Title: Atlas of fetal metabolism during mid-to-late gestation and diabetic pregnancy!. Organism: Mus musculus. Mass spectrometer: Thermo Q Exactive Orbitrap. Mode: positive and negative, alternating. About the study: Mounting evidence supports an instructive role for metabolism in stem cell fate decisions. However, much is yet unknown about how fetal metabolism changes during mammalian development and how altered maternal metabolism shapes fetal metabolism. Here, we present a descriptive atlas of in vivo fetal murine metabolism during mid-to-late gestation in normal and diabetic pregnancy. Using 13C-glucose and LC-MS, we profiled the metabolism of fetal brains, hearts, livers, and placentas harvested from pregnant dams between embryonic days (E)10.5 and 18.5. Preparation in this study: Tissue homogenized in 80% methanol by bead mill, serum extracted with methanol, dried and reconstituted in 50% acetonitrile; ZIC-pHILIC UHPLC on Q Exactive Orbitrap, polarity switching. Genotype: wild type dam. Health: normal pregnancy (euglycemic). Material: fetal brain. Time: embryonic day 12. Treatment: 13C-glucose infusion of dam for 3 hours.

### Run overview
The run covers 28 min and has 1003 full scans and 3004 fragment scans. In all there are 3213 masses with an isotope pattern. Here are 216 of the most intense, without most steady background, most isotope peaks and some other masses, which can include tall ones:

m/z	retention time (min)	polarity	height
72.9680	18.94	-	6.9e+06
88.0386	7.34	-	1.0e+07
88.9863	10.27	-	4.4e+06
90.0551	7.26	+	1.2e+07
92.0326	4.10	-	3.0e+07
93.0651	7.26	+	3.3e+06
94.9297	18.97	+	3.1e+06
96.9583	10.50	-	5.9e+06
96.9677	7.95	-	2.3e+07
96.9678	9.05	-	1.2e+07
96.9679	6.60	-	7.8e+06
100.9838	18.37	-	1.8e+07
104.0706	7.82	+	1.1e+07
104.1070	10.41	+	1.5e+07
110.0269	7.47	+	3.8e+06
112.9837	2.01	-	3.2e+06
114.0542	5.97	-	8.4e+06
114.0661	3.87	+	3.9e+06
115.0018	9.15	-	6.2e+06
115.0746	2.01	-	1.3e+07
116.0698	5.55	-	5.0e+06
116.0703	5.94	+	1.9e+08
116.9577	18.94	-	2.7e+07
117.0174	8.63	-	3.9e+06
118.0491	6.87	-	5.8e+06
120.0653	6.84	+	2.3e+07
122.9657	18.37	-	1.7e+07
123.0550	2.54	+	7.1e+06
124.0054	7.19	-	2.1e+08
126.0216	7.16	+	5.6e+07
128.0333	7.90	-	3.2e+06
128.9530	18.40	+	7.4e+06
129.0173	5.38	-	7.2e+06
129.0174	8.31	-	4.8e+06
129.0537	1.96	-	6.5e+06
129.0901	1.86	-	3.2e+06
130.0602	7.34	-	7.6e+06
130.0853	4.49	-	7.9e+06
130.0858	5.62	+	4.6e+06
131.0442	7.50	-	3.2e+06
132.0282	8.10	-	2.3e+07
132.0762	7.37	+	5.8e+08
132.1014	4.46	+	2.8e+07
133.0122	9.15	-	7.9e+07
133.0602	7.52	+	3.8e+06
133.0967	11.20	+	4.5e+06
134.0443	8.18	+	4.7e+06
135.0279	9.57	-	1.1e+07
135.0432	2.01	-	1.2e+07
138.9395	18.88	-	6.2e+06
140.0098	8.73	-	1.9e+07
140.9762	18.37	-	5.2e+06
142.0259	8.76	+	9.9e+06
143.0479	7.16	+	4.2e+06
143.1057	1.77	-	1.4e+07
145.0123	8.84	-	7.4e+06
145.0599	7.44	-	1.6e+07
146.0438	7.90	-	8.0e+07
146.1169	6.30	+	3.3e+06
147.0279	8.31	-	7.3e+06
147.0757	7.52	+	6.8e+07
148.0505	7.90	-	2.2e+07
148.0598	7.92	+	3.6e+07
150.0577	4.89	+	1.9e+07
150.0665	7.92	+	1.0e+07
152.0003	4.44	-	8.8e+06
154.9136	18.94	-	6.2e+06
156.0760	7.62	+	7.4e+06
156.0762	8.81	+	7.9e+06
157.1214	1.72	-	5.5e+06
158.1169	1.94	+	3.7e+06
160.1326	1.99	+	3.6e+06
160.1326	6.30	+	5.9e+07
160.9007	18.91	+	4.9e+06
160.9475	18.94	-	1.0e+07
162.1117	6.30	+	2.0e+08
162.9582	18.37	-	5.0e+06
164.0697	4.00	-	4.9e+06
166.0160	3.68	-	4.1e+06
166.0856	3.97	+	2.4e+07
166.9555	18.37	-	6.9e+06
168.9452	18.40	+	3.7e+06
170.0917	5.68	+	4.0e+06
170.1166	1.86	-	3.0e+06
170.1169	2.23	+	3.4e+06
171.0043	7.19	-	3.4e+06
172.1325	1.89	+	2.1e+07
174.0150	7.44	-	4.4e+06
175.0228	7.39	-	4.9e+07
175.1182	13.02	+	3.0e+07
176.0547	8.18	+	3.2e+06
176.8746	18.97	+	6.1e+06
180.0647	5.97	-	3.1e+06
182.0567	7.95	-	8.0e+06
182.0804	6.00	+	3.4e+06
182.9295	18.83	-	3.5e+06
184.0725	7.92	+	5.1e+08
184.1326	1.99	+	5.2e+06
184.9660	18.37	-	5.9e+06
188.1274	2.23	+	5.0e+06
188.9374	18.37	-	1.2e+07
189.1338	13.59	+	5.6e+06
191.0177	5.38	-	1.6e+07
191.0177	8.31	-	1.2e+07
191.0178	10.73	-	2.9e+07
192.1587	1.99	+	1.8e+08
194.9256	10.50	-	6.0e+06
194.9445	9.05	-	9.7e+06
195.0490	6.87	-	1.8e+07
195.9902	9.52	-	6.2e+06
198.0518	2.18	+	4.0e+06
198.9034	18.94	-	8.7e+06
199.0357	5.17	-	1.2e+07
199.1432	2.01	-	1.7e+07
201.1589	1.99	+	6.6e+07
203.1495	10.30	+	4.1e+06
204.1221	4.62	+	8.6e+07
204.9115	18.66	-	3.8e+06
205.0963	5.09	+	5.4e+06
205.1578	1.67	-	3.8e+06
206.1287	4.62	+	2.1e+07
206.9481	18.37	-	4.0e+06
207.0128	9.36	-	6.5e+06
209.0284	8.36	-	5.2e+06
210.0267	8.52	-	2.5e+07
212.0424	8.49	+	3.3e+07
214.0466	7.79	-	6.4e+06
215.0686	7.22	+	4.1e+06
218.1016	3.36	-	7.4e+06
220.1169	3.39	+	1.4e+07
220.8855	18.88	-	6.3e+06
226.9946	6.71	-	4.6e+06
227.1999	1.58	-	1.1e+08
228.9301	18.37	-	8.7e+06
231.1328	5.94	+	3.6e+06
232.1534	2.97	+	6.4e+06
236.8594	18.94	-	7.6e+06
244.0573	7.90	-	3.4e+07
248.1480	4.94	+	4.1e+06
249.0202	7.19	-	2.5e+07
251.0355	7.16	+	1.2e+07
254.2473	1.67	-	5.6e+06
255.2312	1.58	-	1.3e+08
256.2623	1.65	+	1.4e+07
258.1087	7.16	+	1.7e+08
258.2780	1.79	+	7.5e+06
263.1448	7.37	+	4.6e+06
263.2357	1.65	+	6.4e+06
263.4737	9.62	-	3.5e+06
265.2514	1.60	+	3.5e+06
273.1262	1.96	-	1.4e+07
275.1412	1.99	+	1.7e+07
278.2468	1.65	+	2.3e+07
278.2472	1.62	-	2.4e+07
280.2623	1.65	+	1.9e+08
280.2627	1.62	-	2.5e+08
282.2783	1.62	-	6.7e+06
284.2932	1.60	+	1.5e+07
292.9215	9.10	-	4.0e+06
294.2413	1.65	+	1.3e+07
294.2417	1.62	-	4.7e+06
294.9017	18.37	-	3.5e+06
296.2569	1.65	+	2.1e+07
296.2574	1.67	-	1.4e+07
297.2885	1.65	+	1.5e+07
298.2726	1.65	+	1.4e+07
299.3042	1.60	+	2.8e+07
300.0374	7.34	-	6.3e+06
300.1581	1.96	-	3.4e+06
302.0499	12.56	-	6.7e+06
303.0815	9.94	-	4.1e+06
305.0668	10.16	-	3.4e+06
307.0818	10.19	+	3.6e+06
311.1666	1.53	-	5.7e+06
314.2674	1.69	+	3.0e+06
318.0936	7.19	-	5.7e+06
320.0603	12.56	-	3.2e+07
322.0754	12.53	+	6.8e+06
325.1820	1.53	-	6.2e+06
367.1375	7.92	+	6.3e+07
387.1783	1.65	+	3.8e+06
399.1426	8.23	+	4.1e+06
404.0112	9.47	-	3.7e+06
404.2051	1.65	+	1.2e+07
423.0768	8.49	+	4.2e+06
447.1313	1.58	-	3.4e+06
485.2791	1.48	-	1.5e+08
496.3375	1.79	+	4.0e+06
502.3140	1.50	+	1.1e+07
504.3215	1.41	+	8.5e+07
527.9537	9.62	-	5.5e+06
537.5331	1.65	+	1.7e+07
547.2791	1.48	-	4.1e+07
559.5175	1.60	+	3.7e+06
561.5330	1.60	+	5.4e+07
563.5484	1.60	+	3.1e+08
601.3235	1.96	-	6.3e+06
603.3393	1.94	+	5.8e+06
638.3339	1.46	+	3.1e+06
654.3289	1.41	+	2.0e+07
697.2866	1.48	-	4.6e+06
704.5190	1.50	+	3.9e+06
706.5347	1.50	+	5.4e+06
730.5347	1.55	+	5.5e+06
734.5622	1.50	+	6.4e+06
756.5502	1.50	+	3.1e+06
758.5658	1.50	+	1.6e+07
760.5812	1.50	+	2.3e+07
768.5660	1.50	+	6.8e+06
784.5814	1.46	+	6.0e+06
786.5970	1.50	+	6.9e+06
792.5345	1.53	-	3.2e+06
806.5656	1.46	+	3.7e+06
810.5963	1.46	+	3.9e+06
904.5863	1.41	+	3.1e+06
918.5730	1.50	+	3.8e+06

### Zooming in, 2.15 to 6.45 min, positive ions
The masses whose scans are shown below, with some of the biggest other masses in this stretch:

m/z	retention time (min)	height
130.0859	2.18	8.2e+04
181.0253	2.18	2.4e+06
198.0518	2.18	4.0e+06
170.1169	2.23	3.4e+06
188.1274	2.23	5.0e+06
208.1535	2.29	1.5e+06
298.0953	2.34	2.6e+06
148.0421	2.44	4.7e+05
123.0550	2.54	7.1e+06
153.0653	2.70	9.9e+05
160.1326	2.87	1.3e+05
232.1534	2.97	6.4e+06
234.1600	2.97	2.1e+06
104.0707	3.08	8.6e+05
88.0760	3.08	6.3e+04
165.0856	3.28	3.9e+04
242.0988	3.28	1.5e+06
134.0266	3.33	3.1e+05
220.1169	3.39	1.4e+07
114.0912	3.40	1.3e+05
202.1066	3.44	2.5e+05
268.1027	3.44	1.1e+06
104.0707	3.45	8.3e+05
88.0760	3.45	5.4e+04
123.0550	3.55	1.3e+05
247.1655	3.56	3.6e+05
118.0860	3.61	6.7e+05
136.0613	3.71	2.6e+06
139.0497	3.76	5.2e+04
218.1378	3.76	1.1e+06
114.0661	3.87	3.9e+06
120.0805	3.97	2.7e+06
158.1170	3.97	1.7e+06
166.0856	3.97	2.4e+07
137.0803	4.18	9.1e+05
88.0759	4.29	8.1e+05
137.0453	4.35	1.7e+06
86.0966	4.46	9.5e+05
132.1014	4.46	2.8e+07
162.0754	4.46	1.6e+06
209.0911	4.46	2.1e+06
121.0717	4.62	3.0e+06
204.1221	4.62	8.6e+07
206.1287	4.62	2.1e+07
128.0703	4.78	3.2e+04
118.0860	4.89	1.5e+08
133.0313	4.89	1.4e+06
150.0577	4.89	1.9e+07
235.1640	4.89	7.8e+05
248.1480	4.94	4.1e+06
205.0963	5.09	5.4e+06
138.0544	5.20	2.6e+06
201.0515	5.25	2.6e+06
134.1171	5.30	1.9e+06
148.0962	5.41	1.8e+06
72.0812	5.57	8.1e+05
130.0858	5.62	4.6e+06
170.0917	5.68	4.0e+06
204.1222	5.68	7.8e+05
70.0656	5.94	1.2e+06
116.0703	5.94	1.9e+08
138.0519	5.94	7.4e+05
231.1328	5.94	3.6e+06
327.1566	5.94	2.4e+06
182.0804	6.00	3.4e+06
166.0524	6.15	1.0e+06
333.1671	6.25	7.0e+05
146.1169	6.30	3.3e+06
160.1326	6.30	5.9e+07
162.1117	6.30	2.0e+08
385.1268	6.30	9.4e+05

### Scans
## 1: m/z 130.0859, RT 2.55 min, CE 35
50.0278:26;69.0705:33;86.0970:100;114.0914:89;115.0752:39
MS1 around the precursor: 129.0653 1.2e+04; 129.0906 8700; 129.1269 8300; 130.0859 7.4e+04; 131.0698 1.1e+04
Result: Ion formula probably C6H12NO2+.

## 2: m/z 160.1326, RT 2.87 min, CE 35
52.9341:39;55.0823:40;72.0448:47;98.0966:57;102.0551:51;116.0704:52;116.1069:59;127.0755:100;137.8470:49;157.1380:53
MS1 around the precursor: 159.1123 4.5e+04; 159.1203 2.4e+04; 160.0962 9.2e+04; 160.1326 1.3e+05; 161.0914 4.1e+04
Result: The ion is C8H18NO2+. Much of the strong signal is not assigned to this ion.

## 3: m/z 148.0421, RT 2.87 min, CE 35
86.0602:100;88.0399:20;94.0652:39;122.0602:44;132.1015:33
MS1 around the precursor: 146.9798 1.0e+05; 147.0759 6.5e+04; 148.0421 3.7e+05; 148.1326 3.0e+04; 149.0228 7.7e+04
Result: Ion formula probably C5H10NO2S+. Estimated probability 0.63.
Peaks:
  88.0399 C3H6NO2+ (loss of C2H4S)
  86.0602 C4H8NO+ (loss of CH2OS)

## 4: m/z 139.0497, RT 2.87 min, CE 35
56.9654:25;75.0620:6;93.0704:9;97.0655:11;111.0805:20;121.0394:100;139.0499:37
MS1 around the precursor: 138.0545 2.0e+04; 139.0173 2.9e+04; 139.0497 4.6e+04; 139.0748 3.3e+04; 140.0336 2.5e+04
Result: Likely formula C6H6N2O2 ([M+H]+, ion C6H7N2O2+). A better scan would help confirm this. Estimated probability 0.72. The spectrum may be mixed.
Structure candidates for C6H6N2O2 [M+H]+, most likely first:
  0.29 Urocanic acid, O=C(O)C=Cc1cnc[nH]1
  0.08 Nicoxamat, O=C(NO)c1cccnc1
  0.07 2-aminonicotinic acid, Nc1ncccc1C(=O)O
  0.56 other
Peaks:
  139.0499 C6H7N2O2+ precursor
  121.0394 C6H5N2O+ (loss of H2O)

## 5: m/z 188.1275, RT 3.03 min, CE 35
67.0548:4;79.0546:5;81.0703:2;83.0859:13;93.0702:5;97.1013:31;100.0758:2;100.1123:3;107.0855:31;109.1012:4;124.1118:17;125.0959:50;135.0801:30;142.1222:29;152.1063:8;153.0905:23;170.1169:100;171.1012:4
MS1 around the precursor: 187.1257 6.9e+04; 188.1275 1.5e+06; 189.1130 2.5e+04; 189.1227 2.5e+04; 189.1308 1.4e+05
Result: Tentatively 9-amino-9-oxononanoic acid, NC(=O)CCCCCCCC(=O)O (C9H17NO3, [M+H]+). Estimated probability 0.53. Class: Fatty Acyls.
Structure candidates for C9H17NO3 [M+H]+, most likely first:
  0.53 9-amino-9-oxononanoic acid, NC(=O)CCCCCCCC(=O)O
  0.07 8-amino-7-oxononanoic acid, CC(N)C(=O)CCCCCC(=O)O
  0.05 8-amino-2-methyl-8-oxooctanoic acid, CC(CCCCCC(N)=O)C(=O)O
  0.35 other
Peaks:
  171.1012 C9H15O3+ (loss of NH3)
  170.1169 C9H16NO2+ (loss of H2O)
  153.0905 C9H13O2+ (loss of H2O + NH3)
  152.1063 C9H14NO+ (loss of 2 H2O)
  142.1222 C8H16NO+ (loss of CH2O2)
  135.0801 C9H11O+ (loss of 2 H2O + NH3)
  125.0959 C8H13O+ (loss of CH5NO2)
  124.1118 C8H14N+ (loss of CH2O2 + H2O)
  107.0855 C8H11+
  97.1013 C7H13+ (loss of C2H5NO3)
  93.0702 C7H9+
  83.0859 C6H11+
  79.0546 C6H7+
  67.0548 C5H7+

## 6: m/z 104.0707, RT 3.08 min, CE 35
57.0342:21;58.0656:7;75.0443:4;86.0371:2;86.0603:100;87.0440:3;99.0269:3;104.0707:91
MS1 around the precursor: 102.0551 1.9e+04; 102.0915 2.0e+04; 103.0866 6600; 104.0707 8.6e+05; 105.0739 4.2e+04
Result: Tentatively 3-aminoisobutanoic acid, CC(CN)C(=O)O or a related isomer (C4H9NO2, [M+H]+). Estimated probability 0.70.
Structure candidates for C4H9NO2 [M+H]+, most likely first:
  0.40 3-aminoisobutanoic acid, CC(CN)C(=O)O
  0.60 other
Peaks:
  104.0707 C4H10NO2+ precursor
  86.0603 C4H8NO+ (loss of H2O)
  58.0656 C3H8N+ (loss of CH2O2)
  57.0342 C3H5O+ (loss of CH5NO)

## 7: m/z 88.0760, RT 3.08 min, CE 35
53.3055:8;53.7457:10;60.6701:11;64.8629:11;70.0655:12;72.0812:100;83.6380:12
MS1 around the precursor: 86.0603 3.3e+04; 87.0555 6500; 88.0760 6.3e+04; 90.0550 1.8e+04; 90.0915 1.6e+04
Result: Likely formula C4H9NO ([M+H]+, ion C4H10NO+).

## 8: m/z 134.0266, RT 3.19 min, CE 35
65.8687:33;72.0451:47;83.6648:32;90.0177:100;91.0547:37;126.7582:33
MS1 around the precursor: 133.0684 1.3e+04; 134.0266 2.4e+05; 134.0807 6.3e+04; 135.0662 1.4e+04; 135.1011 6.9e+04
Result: Ion formula probably C4H8NO2S+. A better scan would help confirm this. Much of the strong signal is not assigned to this ion.

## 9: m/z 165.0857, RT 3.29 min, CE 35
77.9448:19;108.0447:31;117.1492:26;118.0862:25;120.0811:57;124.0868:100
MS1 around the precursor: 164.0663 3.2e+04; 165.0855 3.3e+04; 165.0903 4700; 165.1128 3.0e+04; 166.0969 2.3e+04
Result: Small ions: 118.0862 C5H12NO2+. The spectrum may be mixed.

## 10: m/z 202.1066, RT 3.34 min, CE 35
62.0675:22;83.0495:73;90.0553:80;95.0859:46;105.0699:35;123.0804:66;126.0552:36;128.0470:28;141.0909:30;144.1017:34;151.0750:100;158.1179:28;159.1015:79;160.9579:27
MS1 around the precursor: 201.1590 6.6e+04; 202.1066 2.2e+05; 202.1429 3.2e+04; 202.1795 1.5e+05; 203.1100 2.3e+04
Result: The ion is C9H16NO4+. Estimated probability 0.95.
Peaks:
  159.1015 C8H15O3+ (loss of HNCO)
  158.1179 C8H16NO2+ (loss of CO2)
  144.1017 C7H14NO2+ (loss of C2H2O2)
  141.0909 C8H13O2+ (loss of CH3NO2)
  126.0552 C6H8NO2+ (loss of C3H8O2)
  123.0804 C8H11O+ (loss of CH5NO3)
  105.0699 C8H9+
  95.0859 C7H11+
  90.0553 C3H8NO2+
  83.0495 C5H7O+

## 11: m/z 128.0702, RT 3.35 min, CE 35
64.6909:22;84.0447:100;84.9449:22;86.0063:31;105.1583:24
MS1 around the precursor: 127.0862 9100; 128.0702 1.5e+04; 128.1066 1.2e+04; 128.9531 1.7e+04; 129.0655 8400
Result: The ion is C6H10NO2+. Estimated probability 0.94. The spectrum may be mixed.
Peaks:
  84.0447 C4H6NO+ (loss of C2H4O)

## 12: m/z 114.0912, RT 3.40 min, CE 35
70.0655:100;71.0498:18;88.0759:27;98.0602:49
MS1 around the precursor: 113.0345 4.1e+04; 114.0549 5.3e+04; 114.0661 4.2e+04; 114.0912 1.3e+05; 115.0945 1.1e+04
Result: Likely formula C6H11NO ([M+H]+, ion C6H12NO+). Estimated probability 0.72.
Structure candidates for C6H11NO [M+H]+, most likely first:
  0.26 2,4,5-trimethyl-2,5-dihydro-1,3-oxazole, CC1=NC(C)OC1C
  0.74 other
Peaks:
  98.0602 C5H8NO+ (loss of CH4)
  88.0759 C4H10NO+ (loss of C2H2)
  71.0498 C4H7O+ (loss of C2H5N)
  70.0655 C4H8N+ (loss of C2H4O)

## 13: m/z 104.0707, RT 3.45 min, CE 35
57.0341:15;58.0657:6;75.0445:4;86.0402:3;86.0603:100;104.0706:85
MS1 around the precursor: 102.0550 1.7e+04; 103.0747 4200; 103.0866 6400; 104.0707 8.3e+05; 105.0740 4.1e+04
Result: Tentatively 3-aminoisobutanoic acid, CC(CN)C(=O)O or a related isomer (C4H9NO2, [M+H]+). Estimated probability 0.70.
Structure candidates for C4H9NO2 [M+H]+, most likely first:
  0.40 3-aminoisobutanoic acid, CC(CN)C(=O)O
  0.60 other
Peaks:
  104.0706 C4H10NO2+ precursor
  86.0603 C4H8NO+ (loss of H2O)
  58.0657 C3H8N+ (loss of CH2O2)
  57.0341 C3H5O+ (loss of CH5NO)

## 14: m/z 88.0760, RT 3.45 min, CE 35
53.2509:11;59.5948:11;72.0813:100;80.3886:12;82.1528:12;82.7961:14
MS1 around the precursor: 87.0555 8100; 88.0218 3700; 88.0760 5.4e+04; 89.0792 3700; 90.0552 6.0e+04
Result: The ion is C4H10NO+. A better scan would help confirm this.

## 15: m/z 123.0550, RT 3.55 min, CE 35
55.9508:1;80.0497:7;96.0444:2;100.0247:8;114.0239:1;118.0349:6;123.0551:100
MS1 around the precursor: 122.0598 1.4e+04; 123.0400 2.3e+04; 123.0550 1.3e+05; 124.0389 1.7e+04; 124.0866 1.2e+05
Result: Ion formula probably C6H7N2O+.

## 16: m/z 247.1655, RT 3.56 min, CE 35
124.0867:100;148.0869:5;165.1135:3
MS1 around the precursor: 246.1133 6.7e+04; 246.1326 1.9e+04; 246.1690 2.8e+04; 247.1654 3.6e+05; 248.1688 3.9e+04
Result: Ion formula probably C12H19N6+. A better scan would help confirm this. Estimated probability 0.73.
Peaks:
  148.0869 C8H10N3+ (loss of C4H9N3)
  124.0867 C6H10N3+

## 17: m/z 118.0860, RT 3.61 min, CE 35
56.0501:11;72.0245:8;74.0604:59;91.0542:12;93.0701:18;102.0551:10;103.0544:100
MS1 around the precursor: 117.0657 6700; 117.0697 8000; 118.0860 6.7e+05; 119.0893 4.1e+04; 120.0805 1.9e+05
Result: The ion is C5H12NO2+. Much of the strong signal is not assigned to this ion.

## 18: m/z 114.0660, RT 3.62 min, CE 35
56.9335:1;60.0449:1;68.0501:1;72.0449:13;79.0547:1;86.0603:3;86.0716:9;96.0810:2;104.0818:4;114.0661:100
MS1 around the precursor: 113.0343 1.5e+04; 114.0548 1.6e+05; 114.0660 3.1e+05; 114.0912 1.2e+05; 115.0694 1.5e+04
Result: Tentatively Creatinine, CN1CC(=O)NC1=N or a related isomer (C4H7N3O, [M+H]+). Estimated probability 0.51.
Structure candidates, most likely first:
  0.25 Creatinine, CN1CC(=O)NC1=N as [M+H]+
  0.07 Creatine, CN(CC(=O)O)C(=N)N as [M+H-H2O]+
  0.68 other
Peaks:
  114.0661 C4H8N3O+ precursor
  86.0716 C3H8N3+ (loss of CO)
  72.0449 C3H6NO+ (loss of CH2N2)
  60.0449 C2H6NO+ (loss of C2H2N2)

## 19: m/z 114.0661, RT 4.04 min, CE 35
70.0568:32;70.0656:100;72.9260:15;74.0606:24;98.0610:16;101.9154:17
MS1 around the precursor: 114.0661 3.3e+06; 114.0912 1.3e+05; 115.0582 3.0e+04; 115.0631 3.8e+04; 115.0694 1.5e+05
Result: Ion formula probably C4H8N3O+. A better scan would help confirm this.

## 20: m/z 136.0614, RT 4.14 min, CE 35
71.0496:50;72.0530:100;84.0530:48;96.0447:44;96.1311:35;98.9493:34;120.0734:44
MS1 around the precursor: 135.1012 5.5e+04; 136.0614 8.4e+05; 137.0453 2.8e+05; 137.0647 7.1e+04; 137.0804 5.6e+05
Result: Ion formula probably C5H6N5+. A better scan would help confirm this. Much of the strong signal is not assigned to this ion.

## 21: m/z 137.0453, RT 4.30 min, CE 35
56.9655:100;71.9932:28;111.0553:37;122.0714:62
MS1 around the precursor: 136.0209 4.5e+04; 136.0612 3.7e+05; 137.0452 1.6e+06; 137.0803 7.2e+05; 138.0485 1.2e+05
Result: Ion formula probably C5H5N4O+. A better scan would help confirm this. Much of the strong signal is not assigned to this ion.

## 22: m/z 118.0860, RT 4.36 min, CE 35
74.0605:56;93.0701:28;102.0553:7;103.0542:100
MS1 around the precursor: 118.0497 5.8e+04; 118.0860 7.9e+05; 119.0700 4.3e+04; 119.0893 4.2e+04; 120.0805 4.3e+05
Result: The ion is C5H12NO2+. Much of the strong signal is not assigned to this ion.

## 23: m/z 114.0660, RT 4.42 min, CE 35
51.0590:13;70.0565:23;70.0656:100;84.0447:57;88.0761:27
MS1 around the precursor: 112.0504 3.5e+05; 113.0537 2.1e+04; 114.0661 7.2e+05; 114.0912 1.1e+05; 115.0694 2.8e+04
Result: Ion formula probably C4H8N3O+. A better scan would help confirm this.

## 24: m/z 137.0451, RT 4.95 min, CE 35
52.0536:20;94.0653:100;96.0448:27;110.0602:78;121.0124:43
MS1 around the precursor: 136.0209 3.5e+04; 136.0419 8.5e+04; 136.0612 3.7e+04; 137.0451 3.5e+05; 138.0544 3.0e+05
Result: Ion formula probably C5H5N4O+. A better scan would help confirm this. Much of the strong signal is not assigned to this ion.

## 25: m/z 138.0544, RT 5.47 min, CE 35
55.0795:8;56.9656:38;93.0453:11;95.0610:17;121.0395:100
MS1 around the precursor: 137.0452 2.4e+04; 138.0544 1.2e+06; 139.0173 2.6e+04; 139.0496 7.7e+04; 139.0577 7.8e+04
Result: Ion formula probably C7H8NO2+. Much of the strong signal is not assigned to this ion.

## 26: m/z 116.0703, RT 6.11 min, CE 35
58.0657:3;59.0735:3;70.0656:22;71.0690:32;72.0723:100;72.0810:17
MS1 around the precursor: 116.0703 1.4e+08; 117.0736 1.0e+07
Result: Ion formula probably C5H10NO2+. Much of the strong signal is not assigned to this ion.

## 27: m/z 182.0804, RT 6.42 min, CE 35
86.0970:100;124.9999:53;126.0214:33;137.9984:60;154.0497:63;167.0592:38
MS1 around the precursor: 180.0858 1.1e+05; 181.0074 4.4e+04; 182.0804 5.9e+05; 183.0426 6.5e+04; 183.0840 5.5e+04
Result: Ion formula probably C9H12NO3+. A better scan would help confirm this.

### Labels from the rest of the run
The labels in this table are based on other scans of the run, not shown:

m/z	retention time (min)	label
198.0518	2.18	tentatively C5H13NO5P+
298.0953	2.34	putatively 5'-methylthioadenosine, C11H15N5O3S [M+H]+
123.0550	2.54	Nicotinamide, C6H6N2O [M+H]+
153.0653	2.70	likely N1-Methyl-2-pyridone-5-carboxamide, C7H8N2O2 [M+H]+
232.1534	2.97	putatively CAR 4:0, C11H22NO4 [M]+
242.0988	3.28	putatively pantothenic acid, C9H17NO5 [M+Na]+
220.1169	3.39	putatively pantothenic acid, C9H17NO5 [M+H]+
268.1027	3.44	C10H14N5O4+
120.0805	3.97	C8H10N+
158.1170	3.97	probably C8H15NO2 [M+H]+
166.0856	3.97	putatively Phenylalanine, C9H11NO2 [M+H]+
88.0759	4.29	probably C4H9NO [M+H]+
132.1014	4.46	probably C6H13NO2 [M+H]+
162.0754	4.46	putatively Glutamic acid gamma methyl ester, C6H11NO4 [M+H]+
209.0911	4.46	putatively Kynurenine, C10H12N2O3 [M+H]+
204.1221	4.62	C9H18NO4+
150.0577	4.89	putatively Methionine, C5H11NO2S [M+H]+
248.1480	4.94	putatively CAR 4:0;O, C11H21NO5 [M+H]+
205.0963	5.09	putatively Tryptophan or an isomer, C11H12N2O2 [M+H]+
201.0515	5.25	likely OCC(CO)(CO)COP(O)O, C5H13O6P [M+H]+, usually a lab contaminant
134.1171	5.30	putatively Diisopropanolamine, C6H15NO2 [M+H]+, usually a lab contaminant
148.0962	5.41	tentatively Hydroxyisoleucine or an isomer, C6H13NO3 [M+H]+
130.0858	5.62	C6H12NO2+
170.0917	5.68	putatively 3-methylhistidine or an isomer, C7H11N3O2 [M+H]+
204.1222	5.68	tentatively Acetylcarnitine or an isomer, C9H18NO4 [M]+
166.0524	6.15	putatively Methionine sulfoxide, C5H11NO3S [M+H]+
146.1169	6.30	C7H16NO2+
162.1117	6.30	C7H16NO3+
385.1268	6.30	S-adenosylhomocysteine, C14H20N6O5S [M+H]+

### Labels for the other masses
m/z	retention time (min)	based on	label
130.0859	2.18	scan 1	tentatively C6H12NO2+
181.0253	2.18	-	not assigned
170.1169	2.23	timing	probably [M+H-H2O]+ of the molecule that gives 188.1274 (tentatively 9-amino-9-oxononanoic acid)
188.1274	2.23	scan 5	tentatively 9-amino-9-oxononanoic acid, C9H17NO3 [M+H]+
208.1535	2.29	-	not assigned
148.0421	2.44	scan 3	tentatively C5H10NO2S+
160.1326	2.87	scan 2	probably C8H18NO2+ (the spectrum may be mixed)
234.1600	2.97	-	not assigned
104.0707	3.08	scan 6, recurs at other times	tentatively 3-aminoisobutanoic acid or an isomer, C4H9NO2 [M+H]+ (perhaps background, or a peak's tail)
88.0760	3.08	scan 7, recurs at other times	probably C4H9NO [M+H]+ (perhaps background, or a peak's tail)
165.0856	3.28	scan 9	not assigned
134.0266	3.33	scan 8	tentatively C4H8NO2S+ (the spectrum may be mixed)
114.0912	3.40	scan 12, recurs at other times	probably C6H11NO [M+H]+ (perhaps background, or a peak's tail)
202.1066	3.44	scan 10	C9H16NO4+
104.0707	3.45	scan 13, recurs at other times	tentatively 3-aminoisobutanoic acid or an isomer, C4H9NO2 [M+H]+ (perhaps background, or a peak's tail)
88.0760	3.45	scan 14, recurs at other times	probably C4H10NO+ (perhaps background, or a peak's tail)
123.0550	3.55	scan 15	tentatively C6H7N2O+
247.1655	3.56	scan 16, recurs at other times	tentatively C12H19N6+ (perhaps background, or a peak's tail)
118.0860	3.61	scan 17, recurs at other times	probably C5H12NO2+ (the spectrum may be mixed) (perhaps background, or a peak's tail)
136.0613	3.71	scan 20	tentatively C5H6N5+ (the spectrum may be mixed)
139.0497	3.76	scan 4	probably C6H6N2O2 [M+H]+ (the spectrum may be mixed)
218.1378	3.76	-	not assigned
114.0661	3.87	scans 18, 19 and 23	tentatively Creatinine or an isomer, C4H7N3O [M+H]+
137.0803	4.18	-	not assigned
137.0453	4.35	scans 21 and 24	tentatively C5H5N4O+ (the spectrum may be mixed)
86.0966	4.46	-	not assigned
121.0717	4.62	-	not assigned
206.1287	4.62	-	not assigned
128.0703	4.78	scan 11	C6H10NO2+ (the spectrum may be mixed)
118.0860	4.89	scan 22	probably C5H12NO2+ (the spectrum may be mixed)
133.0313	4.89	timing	probably [M+H-NH3]+ of the molecule that gives 150.0577 (putatively Methionine)
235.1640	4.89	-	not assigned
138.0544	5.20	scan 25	tentatively C7H8NO2+ (the spectrum may be mixed)
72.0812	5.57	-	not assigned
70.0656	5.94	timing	probably an in-source fragment of the molecule that gives 116.0703 (tentatively C5H9NO2)
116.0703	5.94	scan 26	tentatively C5H10NO2+ (the spectrum may be mixed), which with 138.0519, 231.1328 and 70.0656 fits [M+H]+ of C5H9NO2
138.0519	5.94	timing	probably [M+Na]+ of the molecule that gives 116.0703 (tentatively C5H9NO2)
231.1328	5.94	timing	probably [2M+H]+ of the molecule that gives 116.0703 (tentatively C5H9NO2)
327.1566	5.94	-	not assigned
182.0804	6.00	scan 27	tentatively C9H12NO3+
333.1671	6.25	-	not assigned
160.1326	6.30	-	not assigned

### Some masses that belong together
- At 2.23 min, 2 masses probably come from one molecule, tentatively 9-amino-9-oxononanoic acid (C9H17NO3): 188.1274 [M+H]+ and 170.1169 [M+H-H2O]+.
- At 4.89 min, 2 masses probably come from one molecule, putatively Methionine (C5H11NO2S): 150.0577 [M+H]+ and 133.0313 [M+H-NH3]+.
- At 5.94 min, 4 masses probably come from one molecule, C5H9NO2: 116.0703 [M+H]+, 138.0519 [M+Na]+, 231.1328 [2M+H]+ and 70.0656 fragment.